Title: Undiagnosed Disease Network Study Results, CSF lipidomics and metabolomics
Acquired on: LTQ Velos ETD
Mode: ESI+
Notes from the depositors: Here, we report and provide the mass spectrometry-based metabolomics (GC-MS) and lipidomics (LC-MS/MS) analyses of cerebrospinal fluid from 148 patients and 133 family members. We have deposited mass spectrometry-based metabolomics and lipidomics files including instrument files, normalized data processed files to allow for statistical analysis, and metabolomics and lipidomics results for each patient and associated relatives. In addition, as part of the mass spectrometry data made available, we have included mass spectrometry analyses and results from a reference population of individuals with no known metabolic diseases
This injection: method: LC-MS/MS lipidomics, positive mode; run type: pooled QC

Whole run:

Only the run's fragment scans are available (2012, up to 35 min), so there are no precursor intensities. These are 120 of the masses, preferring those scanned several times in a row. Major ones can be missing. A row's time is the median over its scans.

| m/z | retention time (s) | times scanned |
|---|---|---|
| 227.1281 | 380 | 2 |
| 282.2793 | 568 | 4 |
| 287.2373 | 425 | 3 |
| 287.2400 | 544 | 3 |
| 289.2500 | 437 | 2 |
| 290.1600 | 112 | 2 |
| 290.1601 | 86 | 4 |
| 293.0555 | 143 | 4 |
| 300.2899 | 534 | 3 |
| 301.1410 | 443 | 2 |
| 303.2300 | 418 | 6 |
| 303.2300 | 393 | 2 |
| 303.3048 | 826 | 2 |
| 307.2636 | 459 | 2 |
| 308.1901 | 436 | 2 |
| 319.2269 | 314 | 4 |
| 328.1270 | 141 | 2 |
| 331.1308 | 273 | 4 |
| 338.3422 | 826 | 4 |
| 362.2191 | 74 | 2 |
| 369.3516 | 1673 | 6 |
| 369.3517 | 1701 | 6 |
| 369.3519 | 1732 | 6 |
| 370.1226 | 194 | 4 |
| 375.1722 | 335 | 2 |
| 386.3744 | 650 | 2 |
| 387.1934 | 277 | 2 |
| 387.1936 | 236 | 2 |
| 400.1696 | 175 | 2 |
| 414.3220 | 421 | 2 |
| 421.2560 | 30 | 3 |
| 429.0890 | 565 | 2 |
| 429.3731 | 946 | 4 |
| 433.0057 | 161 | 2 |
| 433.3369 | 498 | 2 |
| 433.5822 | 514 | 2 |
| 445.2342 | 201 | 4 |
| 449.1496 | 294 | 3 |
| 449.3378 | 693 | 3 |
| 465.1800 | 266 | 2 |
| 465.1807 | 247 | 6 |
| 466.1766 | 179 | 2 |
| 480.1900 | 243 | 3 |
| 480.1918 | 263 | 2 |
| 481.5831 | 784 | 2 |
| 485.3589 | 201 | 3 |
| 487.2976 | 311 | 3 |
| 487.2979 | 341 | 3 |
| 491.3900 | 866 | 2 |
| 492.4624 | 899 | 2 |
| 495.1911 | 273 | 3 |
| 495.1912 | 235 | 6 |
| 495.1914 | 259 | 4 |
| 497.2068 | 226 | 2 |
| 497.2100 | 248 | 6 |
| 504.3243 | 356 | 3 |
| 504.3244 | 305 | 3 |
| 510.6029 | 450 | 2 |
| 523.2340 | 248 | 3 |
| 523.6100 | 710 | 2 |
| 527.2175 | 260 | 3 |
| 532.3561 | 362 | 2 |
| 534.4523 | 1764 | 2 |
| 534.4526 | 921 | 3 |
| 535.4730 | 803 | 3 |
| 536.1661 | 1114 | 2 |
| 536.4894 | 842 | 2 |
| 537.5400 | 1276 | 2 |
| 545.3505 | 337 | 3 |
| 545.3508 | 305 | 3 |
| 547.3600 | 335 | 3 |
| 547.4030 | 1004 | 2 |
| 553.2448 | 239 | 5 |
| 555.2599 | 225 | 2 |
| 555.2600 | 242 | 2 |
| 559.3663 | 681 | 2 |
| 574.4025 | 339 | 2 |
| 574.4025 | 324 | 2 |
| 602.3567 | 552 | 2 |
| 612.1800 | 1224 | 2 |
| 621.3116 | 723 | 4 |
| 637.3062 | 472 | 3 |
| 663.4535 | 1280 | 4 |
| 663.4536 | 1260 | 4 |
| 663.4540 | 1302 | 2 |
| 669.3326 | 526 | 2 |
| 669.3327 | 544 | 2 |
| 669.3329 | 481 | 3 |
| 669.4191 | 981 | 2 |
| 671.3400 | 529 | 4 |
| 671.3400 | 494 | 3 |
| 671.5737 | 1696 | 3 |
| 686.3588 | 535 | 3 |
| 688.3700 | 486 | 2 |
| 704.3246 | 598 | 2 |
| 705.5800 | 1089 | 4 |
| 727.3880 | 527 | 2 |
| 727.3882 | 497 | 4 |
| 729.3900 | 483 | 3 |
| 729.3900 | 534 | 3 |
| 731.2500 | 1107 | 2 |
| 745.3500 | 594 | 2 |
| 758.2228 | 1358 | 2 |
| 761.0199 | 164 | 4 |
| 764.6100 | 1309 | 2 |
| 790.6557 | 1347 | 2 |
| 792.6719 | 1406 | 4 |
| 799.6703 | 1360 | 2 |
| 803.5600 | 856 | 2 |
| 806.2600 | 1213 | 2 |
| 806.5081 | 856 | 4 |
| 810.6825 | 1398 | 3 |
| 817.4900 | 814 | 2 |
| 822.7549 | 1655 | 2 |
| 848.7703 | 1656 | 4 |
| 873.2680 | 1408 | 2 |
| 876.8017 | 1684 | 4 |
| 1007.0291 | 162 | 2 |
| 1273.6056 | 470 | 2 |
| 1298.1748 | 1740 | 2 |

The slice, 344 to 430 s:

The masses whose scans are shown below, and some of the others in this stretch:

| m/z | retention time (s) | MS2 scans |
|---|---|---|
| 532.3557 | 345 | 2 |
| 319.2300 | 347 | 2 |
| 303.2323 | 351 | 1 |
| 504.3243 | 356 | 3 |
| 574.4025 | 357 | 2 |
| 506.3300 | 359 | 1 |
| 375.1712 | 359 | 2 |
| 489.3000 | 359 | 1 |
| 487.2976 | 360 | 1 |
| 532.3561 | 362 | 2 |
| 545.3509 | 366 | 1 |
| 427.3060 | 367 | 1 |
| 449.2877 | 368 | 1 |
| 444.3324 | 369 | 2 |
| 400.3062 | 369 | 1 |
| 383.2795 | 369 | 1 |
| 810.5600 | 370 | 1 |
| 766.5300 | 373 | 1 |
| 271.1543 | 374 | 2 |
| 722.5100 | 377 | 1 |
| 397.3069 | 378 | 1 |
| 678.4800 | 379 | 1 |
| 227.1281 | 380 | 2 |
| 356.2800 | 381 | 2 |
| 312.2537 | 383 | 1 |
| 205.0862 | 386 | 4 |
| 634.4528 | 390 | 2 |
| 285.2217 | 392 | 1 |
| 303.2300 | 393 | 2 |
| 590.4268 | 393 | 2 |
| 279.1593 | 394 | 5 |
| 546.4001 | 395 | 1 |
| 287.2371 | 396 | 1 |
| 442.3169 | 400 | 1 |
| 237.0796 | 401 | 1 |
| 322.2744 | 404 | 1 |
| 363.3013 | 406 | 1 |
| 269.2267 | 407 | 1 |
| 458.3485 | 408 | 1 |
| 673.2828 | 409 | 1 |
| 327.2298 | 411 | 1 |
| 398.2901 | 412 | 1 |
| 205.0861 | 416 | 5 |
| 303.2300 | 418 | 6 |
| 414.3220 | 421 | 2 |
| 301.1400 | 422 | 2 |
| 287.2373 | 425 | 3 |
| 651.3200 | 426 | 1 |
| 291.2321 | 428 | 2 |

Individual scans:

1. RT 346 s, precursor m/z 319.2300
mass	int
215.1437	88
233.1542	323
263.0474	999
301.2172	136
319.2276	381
Fragment formulas: 301.2172 C20H29O2+, 233.1542 C15H21O2+. Best ion formula, uncertain: C20H31O3+.

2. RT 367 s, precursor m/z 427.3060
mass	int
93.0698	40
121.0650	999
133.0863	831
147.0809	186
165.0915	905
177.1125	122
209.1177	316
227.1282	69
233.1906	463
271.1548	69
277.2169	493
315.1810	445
Assigned product ions: 277.2169 C18H29O2+, 165.0915 C10H13O2+, 121.0650 C8H9O+. Tentatively CC(C)(C)CC(C)(C)c1ccc(OCCOCCOCCOCCOCCO)cc1 (C24H42O6, [M+H]+). Confidence 0.69.
Ranked candidates for C24H42O6 [M+H]+: CC(C)(C)CC(C)(C)c1ccc(OCCOCCOCCOCCOCCO)cc1, p=0.69 | CCCCCC(C)(C)c1ccc(OCCOCCOCCOCCOCCO)cc1, p=0.04 | not listed, p=0.27

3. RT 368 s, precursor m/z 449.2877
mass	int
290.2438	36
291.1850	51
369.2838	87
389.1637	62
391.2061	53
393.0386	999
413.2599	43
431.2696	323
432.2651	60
Comes out with scan 2, and together they fit one molecule, C24H42O6, as [M+H]+ there and [M+Na]+ here. So this ion is probably C24H42NaO6+.

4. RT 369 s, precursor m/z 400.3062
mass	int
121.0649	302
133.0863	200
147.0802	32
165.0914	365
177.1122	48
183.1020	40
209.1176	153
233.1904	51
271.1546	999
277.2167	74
Assigned product ions: 271.1546 C14H23O5+, 209.1176 C12H17O3+, 183.1020 C10H15O3+, 165.0914 C10H13O2+, 121.0649 C8H9O+. The ion is C22H42NO5+. Confidence 1.00.

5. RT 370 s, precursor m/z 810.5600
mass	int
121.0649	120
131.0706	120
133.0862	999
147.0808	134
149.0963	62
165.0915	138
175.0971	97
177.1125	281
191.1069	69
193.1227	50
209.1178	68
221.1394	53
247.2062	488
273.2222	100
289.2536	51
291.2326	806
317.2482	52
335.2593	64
Tentatively CCCCCCCCCc1ccc(OCCOCCOCCOCCOCCOCCOCCOCCOCCOCCOCCOCCOCCO)cc1 or a related isomer (C41H76O14, [M+NH4]+). Confidence 0.53. Likely class: Phenol ethers.
Ranked candidates for C41H76O14 [M+NH4]+: CCCCCCCCCc1ccc(OCCOCCOCCOCCOCCOCCOCCOCCOCCOCCOCCOCCOCCO)cc1, p=0.38 | CCC(C)CCC(CC)c1ccc(OCCOCCOCCOCCOCCOCCOCCOCCOCCOCCOCCOCCOCCO)cc1, p=0.06 | CCCCCCC(C)(C)c1ccc(OCCOCCOCCOCCOCCOCCOCCOCCOCCOCCOCCOCCOCCO)cc1, p=0.05 | CCCCCC(C)(CC)c1ccc(OCCOCCOCCOCCOCCOCCOCCOCCOCCOCCOCCOCCOCCO)cc1, p=0.04 | not listed, p=0.47

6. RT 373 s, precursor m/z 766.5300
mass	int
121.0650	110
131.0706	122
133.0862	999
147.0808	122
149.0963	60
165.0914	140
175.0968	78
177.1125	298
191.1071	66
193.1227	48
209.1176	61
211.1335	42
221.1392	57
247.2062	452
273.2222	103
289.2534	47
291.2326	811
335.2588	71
Assigned ions: 291.2326 C19H31O2+, 133.0862 C6H13O3+. Tentatively CCCCCCCCCc1ccc(OCCOCCOCCOCCOCCOCCOCCOCCOCCOCCOCCOCCO)cc1 or a related isomer (C39H72O13, [M+NH4]+). Confidence 0.53.
Ranked candidates for C39H72O13 [M+NH4]+: CCCCCCCCCc1ccc(OCCOCCOCCOCCOCCOCCOCCOCCOCCOCCOCCOCCO)cc1, p=0.36 | CCC(C)CCC(CC)c1ccc(OCCOCCOCCOCCOCCOCCOCCOCCOCCOCCOCCOCCO)cc1, p=0.04 | CCCCCCC(C)(C)c1ccc(OCCOCCOCCOCCOCCOCCOCCOCCOCCOCCOCCOCCO)cc1, p=0.03 | not listed, p=0.57

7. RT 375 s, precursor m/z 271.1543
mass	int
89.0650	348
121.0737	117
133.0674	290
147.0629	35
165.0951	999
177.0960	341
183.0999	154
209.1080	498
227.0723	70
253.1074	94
The ion is C14H23O5+. A better scan would help confirm this. Some main peaks are unassigned, so the spectrum may be mixed.

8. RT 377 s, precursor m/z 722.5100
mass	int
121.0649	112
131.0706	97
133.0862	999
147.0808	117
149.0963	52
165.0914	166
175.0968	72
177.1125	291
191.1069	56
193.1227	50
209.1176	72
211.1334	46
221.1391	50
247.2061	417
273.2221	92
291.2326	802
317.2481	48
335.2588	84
Small ions: 149.0963 C10H13O+, 133.0862 C6H13O3+, 131.0706 C6H11O3+, 121.0649 C8H9O+. Often a marker: 133.0862 (polyethylene glycol unit); isomers are possible. Ranked ion formulas (unconfirmed): C41H73NO7P+, score 0.19. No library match.

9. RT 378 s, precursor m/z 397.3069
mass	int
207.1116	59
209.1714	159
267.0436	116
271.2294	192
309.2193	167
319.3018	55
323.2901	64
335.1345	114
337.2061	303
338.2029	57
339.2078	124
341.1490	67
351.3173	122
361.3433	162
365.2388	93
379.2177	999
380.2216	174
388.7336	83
Best ion formula, uncertain: C22H41N2O4+. Another ion of the same compound would help confirm this. Some main peaks are unassigned, so the spectrum may be mixed.

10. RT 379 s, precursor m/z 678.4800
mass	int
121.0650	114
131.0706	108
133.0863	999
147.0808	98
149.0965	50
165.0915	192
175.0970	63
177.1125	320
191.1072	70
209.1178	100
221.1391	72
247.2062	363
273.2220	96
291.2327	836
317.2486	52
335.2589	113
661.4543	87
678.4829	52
Fragment formulas: 291.2327 C19H31O2+, 247.2062 C17H27O+, 177.1125 C8H17O4+, 133.0863 C6H13O3+. Tentatively CCCCCCCCCc1ccc(OCCOCCOCCOCCOCCOCCOCCOCCOCCOCCO)cc1 or a related isomer (C35H64O11, [M+NH4]+). Confidence 0.53. Likely class: Phenol ethers.
Ranked candidates for C35H64O11 [M+NH4]+: CCCCCCCCCc1ccc(OCCOCCOCCOCCOCCOCCOCCOCCOCCOCCO)cc1, p=0.34 | CC(C)CC(C)CC(C)c1ccc(OCCOCCOCCOCCOCCOCCOCCOCCOCCOCCO)cc1, p=0.06 | CCC(C)CCC(CC)c1ccc(OCCOCCOCCOCCOCCOCCOCCOCCOCCOCCO)cc1, p=0.06 | CCCCCCC(C)(C)c1ccc(OCCOCCOCCOCCOCCOCCOCCOCCOCCOCCO)cc1, p=0.04 | CC(C)CCCCCCc1ccc(OCCOCCOCCOCCOCCOCCOCCOCCOCCOCCO)cc1, p=0.03 | not listed, p=0.47

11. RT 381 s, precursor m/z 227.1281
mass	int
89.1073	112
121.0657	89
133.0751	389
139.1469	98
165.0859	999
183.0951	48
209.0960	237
The ion is C12H19O4+. A better scan would help confirm this. Some main peaks are unassigned, so the spectrum may be mixed.

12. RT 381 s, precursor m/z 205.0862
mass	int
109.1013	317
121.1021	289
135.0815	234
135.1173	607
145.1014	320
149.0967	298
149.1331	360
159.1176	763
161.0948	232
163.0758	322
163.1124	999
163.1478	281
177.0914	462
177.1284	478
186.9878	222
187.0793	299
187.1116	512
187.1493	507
Losses from the precursor: CO to 177.0914, C2H2O to 163.0758. Best ion formula, uncertain: C12H13O3+. A better scan would help confirm this.

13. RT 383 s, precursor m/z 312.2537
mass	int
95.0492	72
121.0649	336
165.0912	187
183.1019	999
Assigned ions: 183.1019 C10H15O3+, 165.0912 C10H13O2+, 121.0649 C8H9O+. Tentatively NP-40, CC(C)(C)CC(C)(C)c1ccc(OCCOCCO)cc1 (C18H30O3, [M+NH4]+). Confidence 0.55.
Ranked candidates for C18H30O3 [M+NH4]+: NP-40, CC(C)(C)CC(C)(C)c1ccc(OCCOCCO)cc1, p=0.55 | not listed, p=0.45

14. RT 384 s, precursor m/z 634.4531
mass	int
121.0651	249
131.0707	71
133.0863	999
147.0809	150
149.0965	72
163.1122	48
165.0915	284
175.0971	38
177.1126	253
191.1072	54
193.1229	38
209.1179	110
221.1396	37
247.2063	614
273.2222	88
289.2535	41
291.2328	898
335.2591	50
Assigned product ions: 291.2328 C19H31O2+, 133.0863 C6H13O3+. Tentatively Nonoxynol-9, CCCCCCCCCc1ccc(OCCOCCOCCOCCOCCOCCOCCOCCOCCO)cc1 (C33H60O10, [M+NH4]+). Confidence 0.52. Likely class: Phenol ethers.
Ranked candidates for C33H60O10 [M+NH4]+: Nonoxynol-9, CCCCCCCCCc1ccc(OCCOCCOCCOCCOCCOCCOCCOCCOCCO)cc1, p=0.52 | CCC(C)CCC(CC)c1ccc(OCCOCCOCCOCCOCCOCCOCCOCCOCCO)cc1, p=0.07 | CCC(C)CC(C)(CC)c1ccc(OCCOCCOCCOCCOCCOCCOCCOCCOCCO)cc1, p=0.06 | CCCCCCC(C)(C)c1ccc(OCCOCCOCCOCCOCCOCCOCCOCCOCCO)cc1, p=0.05 | not listed, p=0.30

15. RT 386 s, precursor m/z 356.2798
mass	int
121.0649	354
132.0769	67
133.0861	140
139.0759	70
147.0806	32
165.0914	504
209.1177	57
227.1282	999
Assigned product ions: 227.1282 C12H19O4+, 165.0914 C10H13O2+, 139.0759 C8H11O2+, 121.0649 C8H9O+. The ion is C20H38NO4+. Confidence 1.00. Likely class: Benzene and substituted derivatives.

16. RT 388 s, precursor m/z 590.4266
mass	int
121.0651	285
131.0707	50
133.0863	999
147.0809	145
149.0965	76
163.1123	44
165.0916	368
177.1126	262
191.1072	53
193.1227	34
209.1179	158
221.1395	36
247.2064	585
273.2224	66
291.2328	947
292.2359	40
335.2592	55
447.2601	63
Tentatively CCCCCCCCCc1ccc(OCCOCCOCCOCCOCCOCCOCCOCCO)cc1 or a related isomer (C31H56O9, [M+NH4]+). Confidence 0.52.
Ranked candidates for C31H56O9 [M+NH4]+: CCCCCCCCCc1ccc(OCCOCCOCCOCCOCCOCCOCCOCCO)cc1, p=0.32 | CCCCCCC(C)(C)c1ccc(OCCOCCOCCOCCOCCOCCOCCOCCO)cc1, p=0.06 | CCC(C)CCC(CC)c1ccc(OCCOCCOCCOCCOCCOCCOCCOCCO)cc1, p=0.04 | CCCCC(CCCC)c1ccc(OCCOCCOCCOCCOCCOCCOCCOCCO)cc1, p=0.04 | CCCCCC(C)(CC)c1ccc(OCCOCCOCCOCCOCCOCCOCCOCCO)cc1, p=0.03 | not listed, p=0.51

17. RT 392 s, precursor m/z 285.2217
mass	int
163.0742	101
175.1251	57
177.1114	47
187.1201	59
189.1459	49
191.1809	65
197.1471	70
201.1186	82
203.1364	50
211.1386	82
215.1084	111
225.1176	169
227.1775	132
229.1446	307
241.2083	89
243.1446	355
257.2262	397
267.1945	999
Losses from the precursor: CO to 257.2262. Best ion formula, uncertain: C20H29O+. Another ion of the same compound would help confirm this.

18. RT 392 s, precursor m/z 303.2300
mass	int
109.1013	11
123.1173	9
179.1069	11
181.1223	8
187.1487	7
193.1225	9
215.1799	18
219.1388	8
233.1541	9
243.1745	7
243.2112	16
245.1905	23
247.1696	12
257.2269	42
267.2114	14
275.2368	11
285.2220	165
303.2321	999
Assigned ions: 285.2220 C20H29O+, 267.2114 C20H27+, 257.2269 C19H29+, 245.1905 C17H25O+, 243.2112 C18H27+, 215.1799 C16H23+. Best ion formula, uncertain: C20H31O2+. Confidence 0.80.

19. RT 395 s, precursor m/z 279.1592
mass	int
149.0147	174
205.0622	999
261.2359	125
The ion is C16H23O4+. A better scan would help confirm this. Some main peaks are unassigned, so the spectrum may be mixed.

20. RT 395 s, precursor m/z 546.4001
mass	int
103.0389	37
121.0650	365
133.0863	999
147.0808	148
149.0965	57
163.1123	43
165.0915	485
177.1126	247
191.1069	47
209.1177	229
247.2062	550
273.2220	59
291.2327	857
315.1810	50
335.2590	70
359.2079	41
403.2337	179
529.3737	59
Assigned product ions: 291.2327 C19H31O2+, 247.2062 C17H27O+, 165.0915 C10H13O2+, 121.0650 C8H9O+. Tentatively CCCCCCCCCc1ccc(OCCOCCOCCOCCOCCOCCOCCO)cc1 or a related isomer (C29H52O8, [M+NH4]+). Confidence 0.51.
Ranked candidates for C29H52O8 [M+NH4]+: CCCCCCCCCc1ccc(OCCOCCOCCOCCOCCOCCOCCO)cc1, p=0.21 | CCCCCCC(C)(C)c1ccc(OCCOCCOCCOCCOCCOCCOCCO)cc1, p=0.17 | not listed, p=0.62

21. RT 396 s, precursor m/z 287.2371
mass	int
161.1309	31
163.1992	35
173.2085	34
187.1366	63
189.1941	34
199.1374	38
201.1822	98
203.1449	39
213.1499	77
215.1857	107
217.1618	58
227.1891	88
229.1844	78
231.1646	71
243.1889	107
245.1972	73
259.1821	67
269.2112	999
The ion is C20H31O+. A better scan would help confirm this. Some main peaks are unassigned, so the spectrum may be mixed.

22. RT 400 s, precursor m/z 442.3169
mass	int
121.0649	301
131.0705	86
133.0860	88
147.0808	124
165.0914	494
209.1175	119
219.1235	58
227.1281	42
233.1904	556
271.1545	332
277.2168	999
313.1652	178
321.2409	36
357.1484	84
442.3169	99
Assigned ions: 277.2168 C18H29O2+, 271.1545 C14H23O5+, 233.1904 C16H25O+, 165.0914 C10H13O2+. C24H44NO6+; most likely C24H40O6 as [M+NH4]+. No structure assigned. Confidence 0.97. Likely class: Benzene and substituted derivatives.

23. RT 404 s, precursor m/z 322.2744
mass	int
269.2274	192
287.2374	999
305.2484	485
Assigned ions: 305.2484 C20H33O2+, 287.2374 C20H31O+. C20H36NO2+; most likely C20H32O2 as [M+NH4]+. No structure assigned. Confidence 0.97.

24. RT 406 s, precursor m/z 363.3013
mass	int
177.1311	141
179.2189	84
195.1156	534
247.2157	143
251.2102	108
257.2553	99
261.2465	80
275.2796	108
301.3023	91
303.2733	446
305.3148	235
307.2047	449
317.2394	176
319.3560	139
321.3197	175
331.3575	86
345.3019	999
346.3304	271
Best ion formula, uncertain: C22H39N2O2+. Another ion of the same compound would help confirm this. Some main peaks are unassigned, so the spectrum may be mixed.

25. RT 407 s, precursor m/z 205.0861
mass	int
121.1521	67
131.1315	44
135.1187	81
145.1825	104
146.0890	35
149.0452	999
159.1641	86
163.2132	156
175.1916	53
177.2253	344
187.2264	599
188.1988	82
Best ion formula, uncertain: C12H13O3+. A better scan would help confirm this. Some main peaks are unassigned, so the spectrum may be mixed.

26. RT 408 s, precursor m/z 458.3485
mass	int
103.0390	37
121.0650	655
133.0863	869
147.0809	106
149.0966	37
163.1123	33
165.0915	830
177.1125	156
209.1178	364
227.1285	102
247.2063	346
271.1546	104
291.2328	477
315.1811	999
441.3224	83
Peaks explained: 315.1811 C16H27O6+, 165.0915 C10H13O2+, 121.0650 C8H9O+. C25H48NO6+; most likely C25H44O6 as [M+NH4]+. No structure assigned. Confidence 1.00. Likely class: Benzene and substituted derivatives.
Ranked candidates for C25H44O6 [M+NH4]+: CCCCCCC(C)(C)c1ccc(OCCOCCOCCOCCOCCO)cc1, p=0.43 | CCCCCCCCCc1ccc(OCCOCCOCCOCCOCCO)cc1, p=0.11 | CCCCCC(C)(CC)c1ccc(OCCOCCOCCOCCOCCO)cc1, p=0.04 | CCC(C)CCC(CC)c1ccc(OCCOCCOCCOCCOCCO)cc1, p=0.04 | not listed, p=0.38

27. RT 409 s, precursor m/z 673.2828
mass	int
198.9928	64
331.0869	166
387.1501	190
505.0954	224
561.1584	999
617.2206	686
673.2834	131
Losses from the precursor: C4H8 to 617.2206. Ranked ion formulas (unconfirmed): C33H46NaO13+, score 0.52. If right, neutral C33H46O13, [M+Na]+. Under C33H46NaO13+: assigned product ions: 617.2206 C29H38NaO13+, 561.1584 C25H30NaO13+, 505.0954 C21H22NaO13+, 387.1501 C14H27O12+, 331.0869 C10H19O12+. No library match.

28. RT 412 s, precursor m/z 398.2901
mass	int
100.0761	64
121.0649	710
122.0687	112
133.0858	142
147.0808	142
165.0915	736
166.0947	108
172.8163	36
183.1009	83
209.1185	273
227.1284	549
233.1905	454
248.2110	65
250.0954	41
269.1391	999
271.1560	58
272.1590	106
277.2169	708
Fragment formulas: 277.2169 C18H29O2+, 269.1391 C14H21O5+, 233.1905 C16H25O+, 227.1284 C12H19O4+, 165.0915 C10H13O2+, 121.0649 C8H9O+. The ion is C22H40NO5+. Confidence 0.99.

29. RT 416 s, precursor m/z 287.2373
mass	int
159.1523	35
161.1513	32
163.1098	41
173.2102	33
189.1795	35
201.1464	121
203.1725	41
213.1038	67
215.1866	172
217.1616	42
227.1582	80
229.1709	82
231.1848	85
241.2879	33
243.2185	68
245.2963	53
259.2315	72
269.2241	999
Best ion formula, uncertain: C20H31O+. A better scan would help confirm this.

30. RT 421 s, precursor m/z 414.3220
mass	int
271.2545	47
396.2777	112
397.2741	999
Best ion formula, uncertain: C23H44NO5+. A better scan would help confirm this. Some main peaks are unassigned, so the spectrum may be mixed.

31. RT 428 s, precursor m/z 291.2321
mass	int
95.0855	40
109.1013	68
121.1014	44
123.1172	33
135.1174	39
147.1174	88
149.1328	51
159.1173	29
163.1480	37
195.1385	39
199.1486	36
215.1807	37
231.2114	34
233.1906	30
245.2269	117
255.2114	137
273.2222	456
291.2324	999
C19H31O2+; most likely C19H30O2 as [M+H]+. No structure assigned. Confidence 0.97.

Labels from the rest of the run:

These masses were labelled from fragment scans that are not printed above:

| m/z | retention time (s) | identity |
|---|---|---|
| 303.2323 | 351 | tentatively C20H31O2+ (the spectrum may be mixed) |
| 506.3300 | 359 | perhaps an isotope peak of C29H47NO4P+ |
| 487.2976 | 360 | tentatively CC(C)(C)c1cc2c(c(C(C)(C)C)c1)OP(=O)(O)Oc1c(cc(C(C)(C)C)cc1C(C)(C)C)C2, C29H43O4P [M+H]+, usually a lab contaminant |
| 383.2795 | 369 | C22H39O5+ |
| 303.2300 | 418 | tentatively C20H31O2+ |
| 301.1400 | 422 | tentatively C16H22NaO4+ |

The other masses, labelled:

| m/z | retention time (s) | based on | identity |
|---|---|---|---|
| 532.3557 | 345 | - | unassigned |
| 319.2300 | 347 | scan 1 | tentatively C20H31O3+ |
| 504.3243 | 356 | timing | probably [M+NH4]+ of the molecule that gives 487.2976 (C29H43O4P), usually a lab contaminant |
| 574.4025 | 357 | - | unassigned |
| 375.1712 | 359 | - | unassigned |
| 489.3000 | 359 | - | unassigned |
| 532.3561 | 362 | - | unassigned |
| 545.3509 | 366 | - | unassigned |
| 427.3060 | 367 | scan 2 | tentatively CC(C)(C)CC(C)(C)c1ccc(OCCOCCOCCOCCOCCO)cc1, C24H42O6 [M+H]+, usually a lab contaminant |
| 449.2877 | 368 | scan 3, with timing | probably [M+Na]+ of the molecule that gives 427.3060 (tentatively CC(C)(C)CC(C)(C)c1ccc(OCCOCCOCCOCCOCCO)cc1), usually a lab contaminant |
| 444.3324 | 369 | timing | probably [M+NH4]+ of the molecule that gives 427.3060 (tentatively CC(C)(C)CC(C)(C)c1ccc(OCCOCCOCCOCCOCCO)cc1), usually a lab contaminant |
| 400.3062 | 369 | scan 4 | C22H42NO5+ |
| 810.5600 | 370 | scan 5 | tentatively CCCCCCCCCc1ccc(OCCOCCOCCOCCOCCOCCOCCOCCOCCOCCOCCOCCOCCO)cc1 or an isomer, C41H76O14 [M+NH4]+, usually a lab contaminant |
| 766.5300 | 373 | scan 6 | tentatively CCCCCCCCCc1ccc(OCCOCCOCCOCCOCCOCCOCCOCCOCCOCCOCCOCCO)cc1 or an isomer, C39H72O13 [M+NH4]+, usually a lab contaminant |
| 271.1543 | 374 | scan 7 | probably C14H23O5+ (the spectrum may be mixed) |
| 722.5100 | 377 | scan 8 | unassigned |
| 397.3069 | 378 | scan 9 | tentatively C22H41N2O4+ (the spectrum may be mixed) |
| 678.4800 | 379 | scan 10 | tentatively CCCCCCCCCc1ccc(OCCOCCOCCOCCOCCOCCOCCOCCOCCOCCO)cc1 or an isomer, C35H64O11 [M+NH4]+, usually a lab contaminant |
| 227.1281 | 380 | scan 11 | probably C12H19O4+ (the spectrum may be mixed) |
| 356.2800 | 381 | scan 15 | C20H38NO4+ |
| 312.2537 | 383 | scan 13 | tentatively NP-40, C18H30O3 [M+NH4]+, usually a lab contaminant |
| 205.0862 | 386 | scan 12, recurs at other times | tentatively C12H13O3+ (perhaps background, or a peak's tail) |
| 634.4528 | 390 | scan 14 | tentatively Nonoxynol-9, C33H60O10 [M+NH4]+, usually a lab contaminant |
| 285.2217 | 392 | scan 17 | tentatively C20H29O+ |
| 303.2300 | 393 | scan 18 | tentatively C20H31O2+ |
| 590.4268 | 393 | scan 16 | tentatively CCCCCCCCCc1ccc(OCCOCCOCCOCCOCCOCCOCCOCCO)cc1 or an isomer, C31H56O9 [M+NH4]+, usually a lab contaminant |
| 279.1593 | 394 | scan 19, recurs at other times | probably C16H23O4+ (the spectrum may be mixed) (perhaps background, or a peak's tail) |
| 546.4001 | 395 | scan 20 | tentatively CCCCCCCCCc1ccc(OCCOCCOCCOCCOCCOCCOCCO)cc1 or an isomer, C29H52O8 [M+NH4]+, usually a lab contaminant |
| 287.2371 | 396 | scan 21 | probably C20H31O+ (the spectrum may be mixed) |
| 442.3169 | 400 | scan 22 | probably C24H40O6 [M+NH4]+ |
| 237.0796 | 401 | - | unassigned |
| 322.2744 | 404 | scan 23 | probably C20H32O2 [M+NH4]+ |
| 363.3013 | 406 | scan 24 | tentatively C22H39N2O2+ (the spectrum may be mixed) |
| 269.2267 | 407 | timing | probably [M+H-2H2O]+ of the molecule that gives 322.2744 (C20H32O2) |
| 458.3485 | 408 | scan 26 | probably C25H44O6 [M+NH4]+ |
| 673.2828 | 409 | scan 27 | unassigned |
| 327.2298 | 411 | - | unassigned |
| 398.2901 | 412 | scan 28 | C22H40NO5+ |
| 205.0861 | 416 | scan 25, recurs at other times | tentatively C12H13O3+ (the spectrum may be mixed) (perhaps background, or a peak's tail) |
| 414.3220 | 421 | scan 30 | tentatively C23H44NO5+ (the spectrum may be mixed) |
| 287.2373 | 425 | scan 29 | tentatively C20H31O+ |
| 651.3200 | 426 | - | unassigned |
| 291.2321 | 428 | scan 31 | probably C19H30O2 [M+H]+ |

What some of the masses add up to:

- At 360 s, 2 masses probably come from one molecule, tentatively CC(C)(C)c1cc2c(c(C(C)(C)C)c1)OP(=O)(O)Oc1c(cc(C(C)(C)C)cc1C(C)(C)C)C2 (C29H43O4P), usually a lab contaminant: 487.2976 [M+H]+ and 504.3243 [M+NH4]+.
- At 367 s, 3 masses probably come from one molecule, tentatively CC(C)(C)CC(C)(C)c1ccc(OCCOCCOCCOCCOCCO)cc1 (C24H42O6), usually a lab contaminant: 427.3060 [M+H]+, 449.2877 [M+Na]+ and 444.3324 [M+NH4]+.
- At 404 s, 2 masses probably come from one molecule, C20H32O2: 322.2744 [M+NH4]+ and 269.2267 [M+H-2H2O]+.